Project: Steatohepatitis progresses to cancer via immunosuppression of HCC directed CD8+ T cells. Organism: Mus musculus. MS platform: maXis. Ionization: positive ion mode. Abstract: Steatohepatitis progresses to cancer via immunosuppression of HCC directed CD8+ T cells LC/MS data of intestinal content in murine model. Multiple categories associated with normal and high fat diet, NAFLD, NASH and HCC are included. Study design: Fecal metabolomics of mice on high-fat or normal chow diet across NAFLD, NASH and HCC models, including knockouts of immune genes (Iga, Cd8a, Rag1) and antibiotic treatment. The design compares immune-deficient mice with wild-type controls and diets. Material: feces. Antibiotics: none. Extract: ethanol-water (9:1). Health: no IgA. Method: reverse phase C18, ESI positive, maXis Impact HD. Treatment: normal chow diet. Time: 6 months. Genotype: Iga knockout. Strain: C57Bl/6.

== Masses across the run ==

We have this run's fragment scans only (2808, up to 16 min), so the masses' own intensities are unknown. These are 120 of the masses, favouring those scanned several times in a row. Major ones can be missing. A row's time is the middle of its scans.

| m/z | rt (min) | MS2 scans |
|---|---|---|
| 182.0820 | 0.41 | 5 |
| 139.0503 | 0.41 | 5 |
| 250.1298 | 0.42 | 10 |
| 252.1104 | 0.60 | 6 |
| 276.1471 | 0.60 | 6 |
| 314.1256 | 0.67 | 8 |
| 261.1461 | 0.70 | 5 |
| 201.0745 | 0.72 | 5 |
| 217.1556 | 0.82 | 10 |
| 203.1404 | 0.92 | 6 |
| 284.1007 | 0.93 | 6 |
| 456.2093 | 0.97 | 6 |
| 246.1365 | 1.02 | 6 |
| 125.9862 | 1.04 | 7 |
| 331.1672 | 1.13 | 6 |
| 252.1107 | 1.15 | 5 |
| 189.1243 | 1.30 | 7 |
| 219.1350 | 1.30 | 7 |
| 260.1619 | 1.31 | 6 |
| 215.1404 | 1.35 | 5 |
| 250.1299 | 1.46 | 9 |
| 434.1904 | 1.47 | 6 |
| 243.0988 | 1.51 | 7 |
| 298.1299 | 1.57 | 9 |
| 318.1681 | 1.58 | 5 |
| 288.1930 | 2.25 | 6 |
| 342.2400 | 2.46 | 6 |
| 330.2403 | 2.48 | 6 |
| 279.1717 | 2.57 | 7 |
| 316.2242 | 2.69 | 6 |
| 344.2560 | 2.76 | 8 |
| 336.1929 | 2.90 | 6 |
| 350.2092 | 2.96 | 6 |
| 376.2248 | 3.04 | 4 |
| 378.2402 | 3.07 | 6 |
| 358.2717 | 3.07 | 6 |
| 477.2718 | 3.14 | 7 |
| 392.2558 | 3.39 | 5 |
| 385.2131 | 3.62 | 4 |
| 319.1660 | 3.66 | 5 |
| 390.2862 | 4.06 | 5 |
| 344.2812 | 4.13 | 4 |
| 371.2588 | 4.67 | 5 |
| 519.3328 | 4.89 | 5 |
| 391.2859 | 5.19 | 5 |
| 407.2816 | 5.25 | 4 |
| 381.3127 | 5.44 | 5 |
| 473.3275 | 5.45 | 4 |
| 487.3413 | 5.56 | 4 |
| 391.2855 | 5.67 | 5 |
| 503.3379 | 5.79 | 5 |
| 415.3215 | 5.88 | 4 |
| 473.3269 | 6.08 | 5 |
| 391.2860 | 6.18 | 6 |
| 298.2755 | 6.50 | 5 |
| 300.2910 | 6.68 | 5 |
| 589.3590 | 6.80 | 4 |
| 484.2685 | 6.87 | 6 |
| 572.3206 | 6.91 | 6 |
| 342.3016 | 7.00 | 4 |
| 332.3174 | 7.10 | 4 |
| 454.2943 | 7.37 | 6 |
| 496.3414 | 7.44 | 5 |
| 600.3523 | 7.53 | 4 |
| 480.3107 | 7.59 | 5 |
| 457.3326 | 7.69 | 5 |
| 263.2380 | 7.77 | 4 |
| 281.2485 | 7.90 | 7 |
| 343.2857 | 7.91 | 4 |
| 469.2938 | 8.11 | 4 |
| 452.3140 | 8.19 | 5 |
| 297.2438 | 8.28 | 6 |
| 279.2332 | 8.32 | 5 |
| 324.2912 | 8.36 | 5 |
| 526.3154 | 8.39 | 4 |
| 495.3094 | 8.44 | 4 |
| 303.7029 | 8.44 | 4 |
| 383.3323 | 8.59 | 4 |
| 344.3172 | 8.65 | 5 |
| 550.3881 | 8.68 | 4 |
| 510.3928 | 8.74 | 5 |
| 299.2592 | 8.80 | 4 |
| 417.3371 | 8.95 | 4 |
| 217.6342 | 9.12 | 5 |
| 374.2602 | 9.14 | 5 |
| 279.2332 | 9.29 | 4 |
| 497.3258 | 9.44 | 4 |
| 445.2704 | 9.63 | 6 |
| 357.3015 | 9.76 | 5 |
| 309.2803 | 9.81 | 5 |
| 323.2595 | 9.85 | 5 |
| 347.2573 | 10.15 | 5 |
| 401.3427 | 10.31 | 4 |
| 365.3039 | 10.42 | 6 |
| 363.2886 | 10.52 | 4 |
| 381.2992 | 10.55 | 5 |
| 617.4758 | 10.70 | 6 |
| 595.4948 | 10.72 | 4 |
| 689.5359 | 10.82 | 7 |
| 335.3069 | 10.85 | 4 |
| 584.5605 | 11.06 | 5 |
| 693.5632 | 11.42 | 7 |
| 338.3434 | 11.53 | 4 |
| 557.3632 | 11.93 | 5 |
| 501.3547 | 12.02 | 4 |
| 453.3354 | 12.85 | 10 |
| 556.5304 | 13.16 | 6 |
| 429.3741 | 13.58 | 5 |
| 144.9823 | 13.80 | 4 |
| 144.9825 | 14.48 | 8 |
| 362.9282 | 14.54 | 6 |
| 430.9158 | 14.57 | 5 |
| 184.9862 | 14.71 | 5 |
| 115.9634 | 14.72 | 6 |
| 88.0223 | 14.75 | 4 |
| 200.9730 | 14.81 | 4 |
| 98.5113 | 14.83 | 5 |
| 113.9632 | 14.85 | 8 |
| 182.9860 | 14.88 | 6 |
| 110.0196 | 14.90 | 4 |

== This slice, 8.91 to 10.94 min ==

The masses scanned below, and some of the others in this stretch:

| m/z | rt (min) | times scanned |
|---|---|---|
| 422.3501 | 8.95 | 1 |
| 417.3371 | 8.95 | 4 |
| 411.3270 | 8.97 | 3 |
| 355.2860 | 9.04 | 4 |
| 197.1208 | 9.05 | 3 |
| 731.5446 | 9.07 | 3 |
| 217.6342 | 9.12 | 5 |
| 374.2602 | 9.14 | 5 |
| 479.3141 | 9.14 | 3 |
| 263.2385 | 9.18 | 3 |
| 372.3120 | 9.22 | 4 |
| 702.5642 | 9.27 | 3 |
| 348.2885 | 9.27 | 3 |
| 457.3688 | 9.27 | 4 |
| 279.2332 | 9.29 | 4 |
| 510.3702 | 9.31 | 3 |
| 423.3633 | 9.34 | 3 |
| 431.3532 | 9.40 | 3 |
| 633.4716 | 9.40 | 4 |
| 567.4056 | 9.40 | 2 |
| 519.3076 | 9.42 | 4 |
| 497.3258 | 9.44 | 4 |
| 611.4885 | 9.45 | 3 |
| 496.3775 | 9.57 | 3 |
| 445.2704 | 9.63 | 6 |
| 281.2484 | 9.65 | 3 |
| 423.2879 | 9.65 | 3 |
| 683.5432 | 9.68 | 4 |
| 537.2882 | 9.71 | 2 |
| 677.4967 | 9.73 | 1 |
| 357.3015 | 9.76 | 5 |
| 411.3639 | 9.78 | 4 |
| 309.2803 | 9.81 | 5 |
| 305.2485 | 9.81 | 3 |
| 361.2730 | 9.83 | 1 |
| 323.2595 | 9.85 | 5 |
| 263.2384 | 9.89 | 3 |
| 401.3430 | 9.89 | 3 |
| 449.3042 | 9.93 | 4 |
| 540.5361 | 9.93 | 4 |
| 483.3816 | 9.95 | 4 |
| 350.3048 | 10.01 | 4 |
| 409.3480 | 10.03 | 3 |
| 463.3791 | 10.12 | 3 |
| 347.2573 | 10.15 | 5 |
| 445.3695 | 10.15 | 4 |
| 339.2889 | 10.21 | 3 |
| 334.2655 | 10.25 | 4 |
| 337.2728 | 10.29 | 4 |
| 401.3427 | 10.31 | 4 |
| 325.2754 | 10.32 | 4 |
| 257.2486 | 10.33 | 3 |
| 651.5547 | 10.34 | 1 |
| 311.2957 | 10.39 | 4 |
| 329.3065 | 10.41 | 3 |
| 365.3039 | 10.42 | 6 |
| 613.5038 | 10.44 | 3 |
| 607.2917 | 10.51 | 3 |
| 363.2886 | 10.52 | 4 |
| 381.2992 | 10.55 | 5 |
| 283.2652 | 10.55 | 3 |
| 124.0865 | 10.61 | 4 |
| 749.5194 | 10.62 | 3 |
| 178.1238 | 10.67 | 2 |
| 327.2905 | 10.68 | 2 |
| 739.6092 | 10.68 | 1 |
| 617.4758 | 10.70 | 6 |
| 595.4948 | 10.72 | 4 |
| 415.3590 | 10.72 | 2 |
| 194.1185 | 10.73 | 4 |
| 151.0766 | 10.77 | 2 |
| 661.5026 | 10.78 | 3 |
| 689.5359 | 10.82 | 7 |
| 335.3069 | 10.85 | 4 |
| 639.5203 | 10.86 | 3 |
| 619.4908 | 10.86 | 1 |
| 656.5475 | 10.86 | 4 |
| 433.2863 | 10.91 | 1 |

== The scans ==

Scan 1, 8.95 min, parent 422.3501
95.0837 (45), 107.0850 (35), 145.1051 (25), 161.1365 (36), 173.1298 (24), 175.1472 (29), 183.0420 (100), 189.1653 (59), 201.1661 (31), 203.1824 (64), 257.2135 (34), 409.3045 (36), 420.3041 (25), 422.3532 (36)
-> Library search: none. No confident formula. Small ions: 107.0850 C8H11+.

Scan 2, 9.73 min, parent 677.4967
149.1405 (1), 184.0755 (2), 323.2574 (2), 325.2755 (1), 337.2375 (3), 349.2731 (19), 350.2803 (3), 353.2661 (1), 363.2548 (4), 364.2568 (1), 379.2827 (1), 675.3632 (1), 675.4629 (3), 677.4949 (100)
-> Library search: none. Candidate ion formulas, none certain: C35H69N2O10+, score 0.09. Small ions: 149.1405 C5H17N4O+.

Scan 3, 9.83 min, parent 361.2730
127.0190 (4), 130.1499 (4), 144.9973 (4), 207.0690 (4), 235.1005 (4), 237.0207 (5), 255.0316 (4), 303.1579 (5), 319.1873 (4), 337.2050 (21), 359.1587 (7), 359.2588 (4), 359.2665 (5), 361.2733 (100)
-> Ion formula C21H38NaO3+; adduct and structure open. This ion alone may not settle the call.

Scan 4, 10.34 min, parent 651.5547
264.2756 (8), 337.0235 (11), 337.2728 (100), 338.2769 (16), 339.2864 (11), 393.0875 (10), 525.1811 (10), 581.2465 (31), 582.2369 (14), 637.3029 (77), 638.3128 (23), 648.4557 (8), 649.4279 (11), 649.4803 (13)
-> Ion formula C38H76NaO6+; adduct and structure open. This scan alone may not settle the call. Some main peaks are unassigned, so the spectrum may be mixed.

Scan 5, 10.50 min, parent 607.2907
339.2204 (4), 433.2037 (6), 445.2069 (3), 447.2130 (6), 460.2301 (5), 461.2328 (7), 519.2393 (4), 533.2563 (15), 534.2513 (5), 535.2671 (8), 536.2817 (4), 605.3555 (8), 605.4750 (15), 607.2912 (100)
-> C36H39N4O5+; most likely C36H38N4O5 as [M+H]+. No structure assigned. This scan alone may not settle the call. (p = 0.72).
Peak formulas, by exact mass:
  607.2912 precursor
  536.2817 C35H38NO4+ (CHN3O lost)
  534.2513 C34H34N2O4+•
  533.2563 C33H33N4O3+ (C3H6O2 lost)
  519.2393 C32H31N4O3+ (C4H8O2 lost)
  460.2301 C32H30NO2+
  339.2204 C22H29NO2+•

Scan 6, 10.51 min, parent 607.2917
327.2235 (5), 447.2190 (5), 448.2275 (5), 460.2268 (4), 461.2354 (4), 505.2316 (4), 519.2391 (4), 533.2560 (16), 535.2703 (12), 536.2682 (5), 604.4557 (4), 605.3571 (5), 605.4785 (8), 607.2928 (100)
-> C36H39N4O5+; most likely C36H38N4O5 as [M+H]+. No structure assigned. (p = 0.74). Class: Tetrapyrroles and derivatives.
Peak formulas, by exact mass:
  607.2928 precursor
  536.2682 C34H36N2O4+•
  535.2703 C33H35N4O3+ (C3H4O2 lost)
  533.2560 C33H33N4O3+ (C3H6O2 lost)
  519.2391 C32H31N4O3+ (C4H8O2 lost)
  461.2354 C30H29N4O+
  460.2268 C32H30NO2+
  448.2275 C31H30NO2+

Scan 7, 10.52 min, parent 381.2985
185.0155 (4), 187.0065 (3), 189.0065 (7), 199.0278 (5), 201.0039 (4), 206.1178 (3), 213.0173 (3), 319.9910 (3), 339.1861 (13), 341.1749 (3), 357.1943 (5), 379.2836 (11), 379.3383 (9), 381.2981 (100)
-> Ion formula probably C21H42NaO4+. This scan alone may not settle the call.

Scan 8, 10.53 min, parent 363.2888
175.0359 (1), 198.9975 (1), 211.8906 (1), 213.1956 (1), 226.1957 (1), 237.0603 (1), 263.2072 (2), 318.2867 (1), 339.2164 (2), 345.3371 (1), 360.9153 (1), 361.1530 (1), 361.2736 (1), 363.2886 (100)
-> Ion formula probably C21H40NaO3+. This ion alone may not settle the call.

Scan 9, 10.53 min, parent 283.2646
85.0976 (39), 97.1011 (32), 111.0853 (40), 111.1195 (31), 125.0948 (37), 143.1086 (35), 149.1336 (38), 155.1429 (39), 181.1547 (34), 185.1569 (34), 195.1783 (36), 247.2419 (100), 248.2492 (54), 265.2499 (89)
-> Ion formula C18H35O2+; adduct and structure open. Some main peaks are unassigned, so the spectrum may be mixed.

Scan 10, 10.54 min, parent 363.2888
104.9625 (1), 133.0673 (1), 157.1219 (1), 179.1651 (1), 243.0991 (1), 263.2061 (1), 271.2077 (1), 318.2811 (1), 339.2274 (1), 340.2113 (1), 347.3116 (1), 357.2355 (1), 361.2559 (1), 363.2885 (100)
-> Ion formula probably C21H40NaO3+. This ion alone may not settle the call.

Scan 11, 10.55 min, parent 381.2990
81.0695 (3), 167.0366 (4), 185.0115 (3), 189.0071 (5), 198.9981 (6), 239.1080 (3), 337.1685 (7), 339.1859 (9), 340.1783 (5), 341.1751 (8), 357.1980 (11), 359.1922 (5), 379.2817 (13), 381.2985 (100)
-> Ion formula probably C21H42NaO4+. This scan alone may not settle the call.

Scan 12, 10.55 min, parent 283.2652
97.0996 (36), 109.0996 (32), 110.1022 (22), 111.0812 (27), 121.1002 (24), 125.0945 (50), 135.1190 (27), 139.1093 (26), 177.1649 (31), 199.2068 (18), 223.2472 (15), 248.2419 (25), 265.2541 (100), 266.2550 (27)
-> Ion formula probably C18H35O2+. Some main peaks are unassigned, so the spectrum may be mixed.

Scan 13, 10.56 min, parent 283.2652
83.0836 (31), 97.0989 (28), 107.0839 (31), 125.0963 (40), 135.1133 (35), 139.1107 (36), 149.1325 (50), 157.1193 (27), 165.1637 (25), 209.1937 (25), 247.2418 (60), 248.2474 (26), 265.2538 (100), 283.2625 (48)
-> Ion formula C18H35O2+; adduct and structure open.

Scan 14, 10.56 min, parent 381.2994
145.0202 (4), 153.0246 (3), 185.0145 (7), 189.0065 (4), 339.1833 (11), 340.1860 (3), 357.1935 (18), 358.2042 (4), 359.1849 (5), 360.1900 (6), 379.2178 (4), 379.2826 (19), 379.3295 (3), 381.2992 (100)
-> Ion formula probably C21H42NaO4+. This scan alone may not settle the call.

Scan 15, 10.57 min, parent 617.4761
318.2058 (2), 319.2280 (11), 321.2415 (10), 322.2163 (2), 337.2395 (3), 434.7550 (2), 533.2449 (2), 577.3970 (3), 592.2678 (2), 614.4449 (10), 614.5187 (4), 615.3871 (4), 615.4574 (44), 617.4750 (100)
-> Ion formula probably C36H66NaO6+. This scan alone may not settle the call.

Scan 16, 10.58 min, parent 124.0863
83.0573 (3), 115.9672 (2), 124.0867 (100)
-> Reads as inorganic or metal-containing ion. This scan alone may not settle the call. (p = 0.71)

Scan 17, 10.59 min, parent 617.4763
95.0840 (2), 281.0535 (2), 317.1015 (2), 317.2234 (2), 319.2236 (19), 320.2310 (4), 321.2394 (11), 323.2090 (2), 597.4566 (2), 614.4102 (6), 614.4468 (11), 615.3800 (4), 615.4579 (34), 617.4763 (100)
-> Ion formula probably C36H66NaO6+.

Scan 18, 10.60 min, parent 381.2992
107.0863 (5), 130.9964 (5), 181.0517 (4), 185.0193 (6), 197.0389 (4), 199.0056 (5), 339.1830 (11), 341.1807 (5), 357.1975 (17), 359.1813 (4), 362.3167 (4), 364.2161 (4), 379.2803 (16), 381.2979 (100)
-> Ion formula probably C21H42NaO4+. This scan alone may not settle the call.

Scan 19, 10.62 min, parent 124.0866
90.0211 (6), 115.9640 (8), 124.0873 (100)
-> Ion formula C6H10N3+; adduct and structure open. This scan alone may not settle the call.

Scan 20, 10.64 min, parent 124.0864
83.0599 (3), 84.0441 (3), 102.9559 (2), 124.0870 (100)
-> Reads as inorganic or metal-containing ion. This scan alone may not settle the call. (p = 0.63)

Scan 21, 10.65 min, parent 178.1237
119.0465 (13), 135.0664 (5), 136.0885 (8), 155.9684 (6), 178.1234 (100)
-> Ion formula C11H16NO+; adduct and structure open. This scan alone may not settle the call.

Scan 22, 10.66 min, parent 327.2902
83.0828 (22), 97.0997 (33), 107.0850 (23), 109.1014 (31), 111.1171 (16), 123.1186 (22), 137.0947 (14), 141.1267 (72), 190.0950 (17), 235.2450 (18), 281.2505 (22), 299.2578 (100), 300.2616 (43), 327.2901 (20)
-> Ion formula probably C20H39O3+.

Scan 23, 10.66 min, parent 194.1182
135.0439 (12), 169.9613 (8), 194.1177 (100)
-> Ion formula probably C11H16NO2+. This scan alone may not settle the call. (p = 0.82).
Peak formulas, by exact mass:
  194.1177 precursor
  135.0439 C8H7O2+ (C3H9N lost)

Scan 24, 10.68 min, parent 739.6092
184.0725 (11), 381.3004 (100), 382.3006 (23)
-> Ion formula C42H84NaO8+; adduct and structure open. This scan alone may not settle the call. (p = 0.93).
Peak formulas, by exact mass:
  381.3004 C23H41O4+

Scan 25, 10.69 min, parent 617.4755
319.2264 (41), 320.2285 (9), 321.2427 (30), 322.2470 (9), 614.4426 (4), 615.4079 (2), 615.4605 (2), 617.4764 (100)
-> C36H66NaO6+; most likely C36H66O6 as [M+Na]+. No structure assigned. (p = 0.76).
Peak formulas, by exact mass:
  617.4764 precursor
  321.2427 C20H33O3+

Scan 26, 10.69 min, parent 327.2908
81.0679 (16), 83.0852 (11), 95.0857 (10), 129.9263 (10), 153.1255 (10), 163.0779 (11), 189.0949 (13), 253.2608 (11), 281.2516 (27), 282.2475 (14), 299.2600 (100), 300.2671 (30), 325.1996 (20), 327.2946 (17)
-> Ion formula probably C20H39O3+. (p = 0.83).
Peak formulas, by exact mass:
  299.2600 C18H35O3+ (C2H4 lost)
  95.0857 C7H11+
  83.0852 C6H11+

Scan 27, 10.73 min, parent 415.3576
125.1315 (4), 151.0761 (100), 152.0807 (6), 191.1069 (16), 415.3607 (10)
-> Ion formula probably C28H47O2+. (p = 0.87). Class: Prenol lipids.
Peak formulas, by exact mass:
  415.3607 precursor
  191.1069 C12H15O2+
  151.0761 C9H11O2+
Candidates for C28H46O2 [M+H]+, with the chance of each:
  28% CC(C)=CCCC(C)CCCC(C)CCCC1(C)CCc2cc(O)c(C)c(C)c2O1
  13% CC(C)=CCCC(C)CCCC(C)CCCC1(C)CCc2c(C)c(O)cc(C)c2O1
  59% none of these

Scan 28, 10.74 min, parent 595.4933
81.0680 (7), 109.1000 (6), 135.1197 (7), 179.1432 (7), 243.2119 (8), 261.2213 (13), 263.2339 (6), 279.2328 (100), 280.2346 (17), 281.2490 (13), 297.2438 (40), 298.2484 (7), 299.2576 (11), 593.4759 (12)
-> Appears at about the same time as scan 25, and together they fit one molecule, C36H66O6, as [M+Na]+ there and [M+H]+ here. The ion is then C36H67O6+.
Peak formulas, by exact mass:
  299.2576 C18H35O3+
  297.2438 C18H33O3+
  281.2490 C18H33O2+
  279.2328 C18H31O2+
  261.2213 C18H29O+
  243.2119 C18H27+
  179.1432 C12H19O+
Candidates for C36H66O6 [M+H]+, with the chance of each:
  7% CCCCCCC(O)CC1OC1CCCCCCCC(=O)OC(CC=CCCCCCCCC(=O)O)CCCCCC
  93% none of these

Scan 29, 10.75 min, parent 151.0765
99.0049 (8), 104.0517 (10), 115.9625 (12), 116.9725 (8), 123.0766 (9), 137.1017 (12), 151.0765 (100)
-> Ion formula C9H11O2+; adduct and structure open. This scan alone may not settle the call.

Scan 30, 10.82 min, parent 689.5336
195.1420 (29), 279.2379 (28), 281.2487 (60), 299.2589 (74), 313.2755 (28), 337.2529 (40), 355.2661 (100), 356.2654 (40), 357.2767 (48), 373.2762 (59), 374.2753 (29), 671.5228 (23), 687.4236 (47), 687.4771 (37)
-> Ion formula probably C42H73O7+. This scan alone may not settle the call.

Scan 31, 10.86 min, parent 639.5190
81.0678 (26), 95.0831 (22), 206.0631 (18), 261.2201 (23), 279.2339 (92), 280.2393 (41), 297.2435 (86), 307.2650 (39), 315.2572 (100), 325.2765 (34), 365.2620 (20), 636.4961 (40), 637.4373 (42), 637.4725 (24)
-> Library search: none. No confident formula.

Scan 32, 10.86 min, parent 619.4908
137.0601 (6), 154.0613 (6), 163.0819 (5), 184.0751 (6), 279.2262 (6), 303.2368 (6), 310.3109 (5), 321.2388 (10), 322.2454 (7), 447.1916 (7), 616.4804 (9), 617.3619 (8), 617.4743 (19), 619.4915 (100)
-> Ion formula probably C36H68NaO6+. This ion alone may not settle the call.

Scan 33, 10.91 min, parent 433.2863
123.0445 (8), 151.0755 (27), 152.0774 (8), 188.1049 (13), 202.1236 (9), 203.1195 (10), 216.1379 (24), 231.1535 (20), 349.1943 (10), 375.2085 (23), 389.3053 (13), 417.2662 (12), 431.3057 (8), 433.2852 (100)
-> Ion formula probably C28H37N2O2+.

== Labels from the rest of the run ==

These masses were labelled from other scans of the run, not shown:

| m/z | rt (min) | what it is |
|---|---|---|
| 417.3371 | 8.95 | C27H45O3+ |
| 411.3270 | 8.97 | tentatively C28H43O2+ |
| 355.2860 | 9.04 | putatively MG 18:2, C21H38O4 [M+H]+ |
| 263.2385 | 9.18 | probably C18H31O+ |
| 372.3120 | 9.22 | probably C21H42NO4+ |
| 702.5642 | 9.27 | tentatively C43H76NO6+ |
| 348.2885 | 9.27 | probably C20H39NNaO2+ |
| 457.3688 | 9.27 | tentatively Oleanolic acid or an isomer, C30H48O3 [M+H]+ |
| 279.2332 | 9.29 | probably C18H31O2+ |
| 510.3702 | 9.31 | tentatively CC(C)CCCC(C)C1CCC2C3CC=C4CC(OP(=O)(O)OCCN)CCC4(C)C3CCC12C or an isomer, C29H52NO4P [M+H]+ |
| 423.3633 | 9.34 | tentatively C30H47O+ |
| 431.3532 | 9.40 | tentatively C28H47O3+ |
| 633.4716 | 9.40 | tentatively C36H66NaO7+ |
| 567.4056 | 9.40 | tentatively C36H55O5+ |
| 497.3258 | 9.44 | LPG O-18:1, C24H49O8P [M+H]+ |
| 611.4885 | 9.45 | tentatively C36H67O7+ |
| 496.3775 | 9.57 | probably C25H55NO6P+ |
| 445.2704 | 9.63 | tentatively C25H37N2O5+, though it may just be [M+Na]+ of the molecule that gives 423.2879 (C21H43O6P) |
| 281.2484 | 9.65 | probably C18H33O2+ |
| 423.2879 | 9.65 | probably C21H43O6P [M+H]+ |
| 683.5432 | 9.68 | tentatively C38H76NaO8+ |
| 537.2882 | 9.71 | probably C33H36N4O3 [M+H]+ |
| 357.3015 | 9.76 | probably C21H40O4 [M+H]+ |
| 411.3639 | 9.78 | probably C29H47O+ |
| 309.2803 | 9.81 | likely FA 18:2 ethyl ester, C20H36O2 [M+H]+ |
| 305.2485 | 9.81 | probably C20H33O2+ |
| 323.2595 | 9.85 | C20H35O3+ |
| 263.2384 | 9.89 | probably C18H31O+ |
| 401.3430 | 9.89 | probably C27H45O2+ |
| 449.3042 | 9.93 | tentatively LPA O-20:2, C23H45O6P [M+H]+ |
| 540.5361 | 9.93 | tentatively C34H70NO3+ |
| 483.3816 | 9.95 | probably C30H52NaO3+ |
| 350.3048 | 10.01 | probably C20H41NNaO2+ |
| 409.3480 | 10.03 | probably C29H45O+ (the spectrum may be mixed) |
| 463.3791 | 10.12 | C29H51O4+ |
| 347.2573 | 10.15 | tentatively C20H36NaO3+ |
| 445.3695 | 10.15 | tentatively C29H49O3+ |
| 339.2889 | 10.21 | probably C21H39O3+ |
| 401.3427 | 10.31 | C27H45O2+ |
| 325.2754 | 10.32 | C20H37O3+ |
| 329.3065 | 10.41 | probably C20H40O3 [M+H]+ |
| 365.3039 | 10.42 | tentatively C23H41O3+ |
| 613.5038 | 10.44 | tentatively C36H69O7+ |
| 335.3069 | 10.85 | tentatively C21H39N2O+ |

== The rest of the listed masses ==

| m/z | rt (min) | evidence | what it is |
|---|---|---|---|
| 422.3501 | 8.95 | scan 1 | unknown |
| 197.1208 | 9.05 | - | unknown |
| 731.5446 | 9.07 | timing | probably [2M+Na]+ of the molecule that gives 355.2860 (putatively MG 18:2) |
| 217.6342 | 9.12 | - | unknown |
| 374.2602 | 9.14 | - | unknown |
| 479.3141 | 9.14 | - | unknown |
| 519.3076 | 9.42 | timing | probably [M+Na]+ of the molecule that gives 497.3258 (LPG O-18:1) |
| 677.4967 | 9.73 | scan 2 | unknown |
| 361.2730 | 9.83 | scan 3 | probably C21H38NaO3+ |
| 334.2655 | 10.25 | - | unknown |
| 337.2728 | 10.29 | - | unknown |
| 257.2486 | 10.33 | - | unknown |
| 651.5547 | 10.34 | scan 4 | probably C38H76NaO6+ (the spectrum may be mixed) |
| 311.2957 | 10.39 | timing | probably [M+H-H2O]+ of the molecule that gives 329.3065 (C20H40O3) |
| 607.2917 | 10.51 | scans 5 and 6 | probably C36H38N4O5 [M+H]+ |
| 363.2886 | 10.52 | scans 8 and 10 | tentatively C21H40NaO3+ |
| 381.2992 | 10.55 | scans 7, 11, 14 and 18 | tentatively C21H42NaO4+ |
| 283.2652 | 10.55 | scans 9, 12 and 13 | probably C18H35O2+ (the spectrum may be mixed) |
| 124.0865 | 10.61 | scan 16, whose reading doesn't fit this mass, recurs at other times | unknown (perhaps background, or a peak's tail) |
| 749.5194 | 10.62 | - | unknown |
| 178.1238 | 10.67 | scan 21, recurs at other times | probably C11H16NO+ (perhaps background, or a peak's tail) |
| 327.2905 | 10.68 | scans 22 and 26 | tentatively C20H39O3+ |
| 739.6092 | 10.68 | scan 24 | probably C42H84NaO8+ |
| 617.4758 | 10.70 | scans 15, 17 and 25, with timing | probably [M+Na]+ of the molecule that gives 595.4948 (C36H66O6) |
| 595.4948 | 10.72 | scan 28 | probably C36H66O6 [M+H]+ |
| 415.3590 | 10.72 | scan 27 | tentatively C28H47O2+ |
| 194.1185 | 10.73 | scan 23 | tentatively C11H16NO2+ |
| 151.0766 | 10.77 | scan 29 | probably C9H11O2+ |
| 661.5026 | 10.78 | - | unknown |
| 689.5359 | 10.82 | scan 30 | tentatively C42H73O7+ |
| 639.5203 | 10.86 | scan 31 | unknown |
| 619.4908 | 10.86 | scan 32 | tentatively C36H68NaO6+ |
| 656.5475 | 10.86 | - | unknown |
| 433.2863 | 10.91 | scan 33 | tentatively C28H37N2O2+ |

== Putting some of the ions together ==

- At 9.04 min, 2 masses probably come from one molecule, putatively MG 18:2 (C21H38O4): 355.2860 [M+H]+ and 731.5446 [2M+Na]+.
- At 9.44 min, 2 masses probably come from one molecule, LPG O-18:1 (C24H49O8P): 497.3258 [M+H]+ and 519.3076 [M+Na]+.
- At 10.41 min, 2 masses probably come from one molecule, C20H40O3: 329.3065 [M+H]+ and 311.2957 [M+H-H2O]+.
- At 10.72 min, 2 masses probably come from one molecule, C36H66O6: 595.4948 [M+H]+ and 617.4758 [M+Na]+.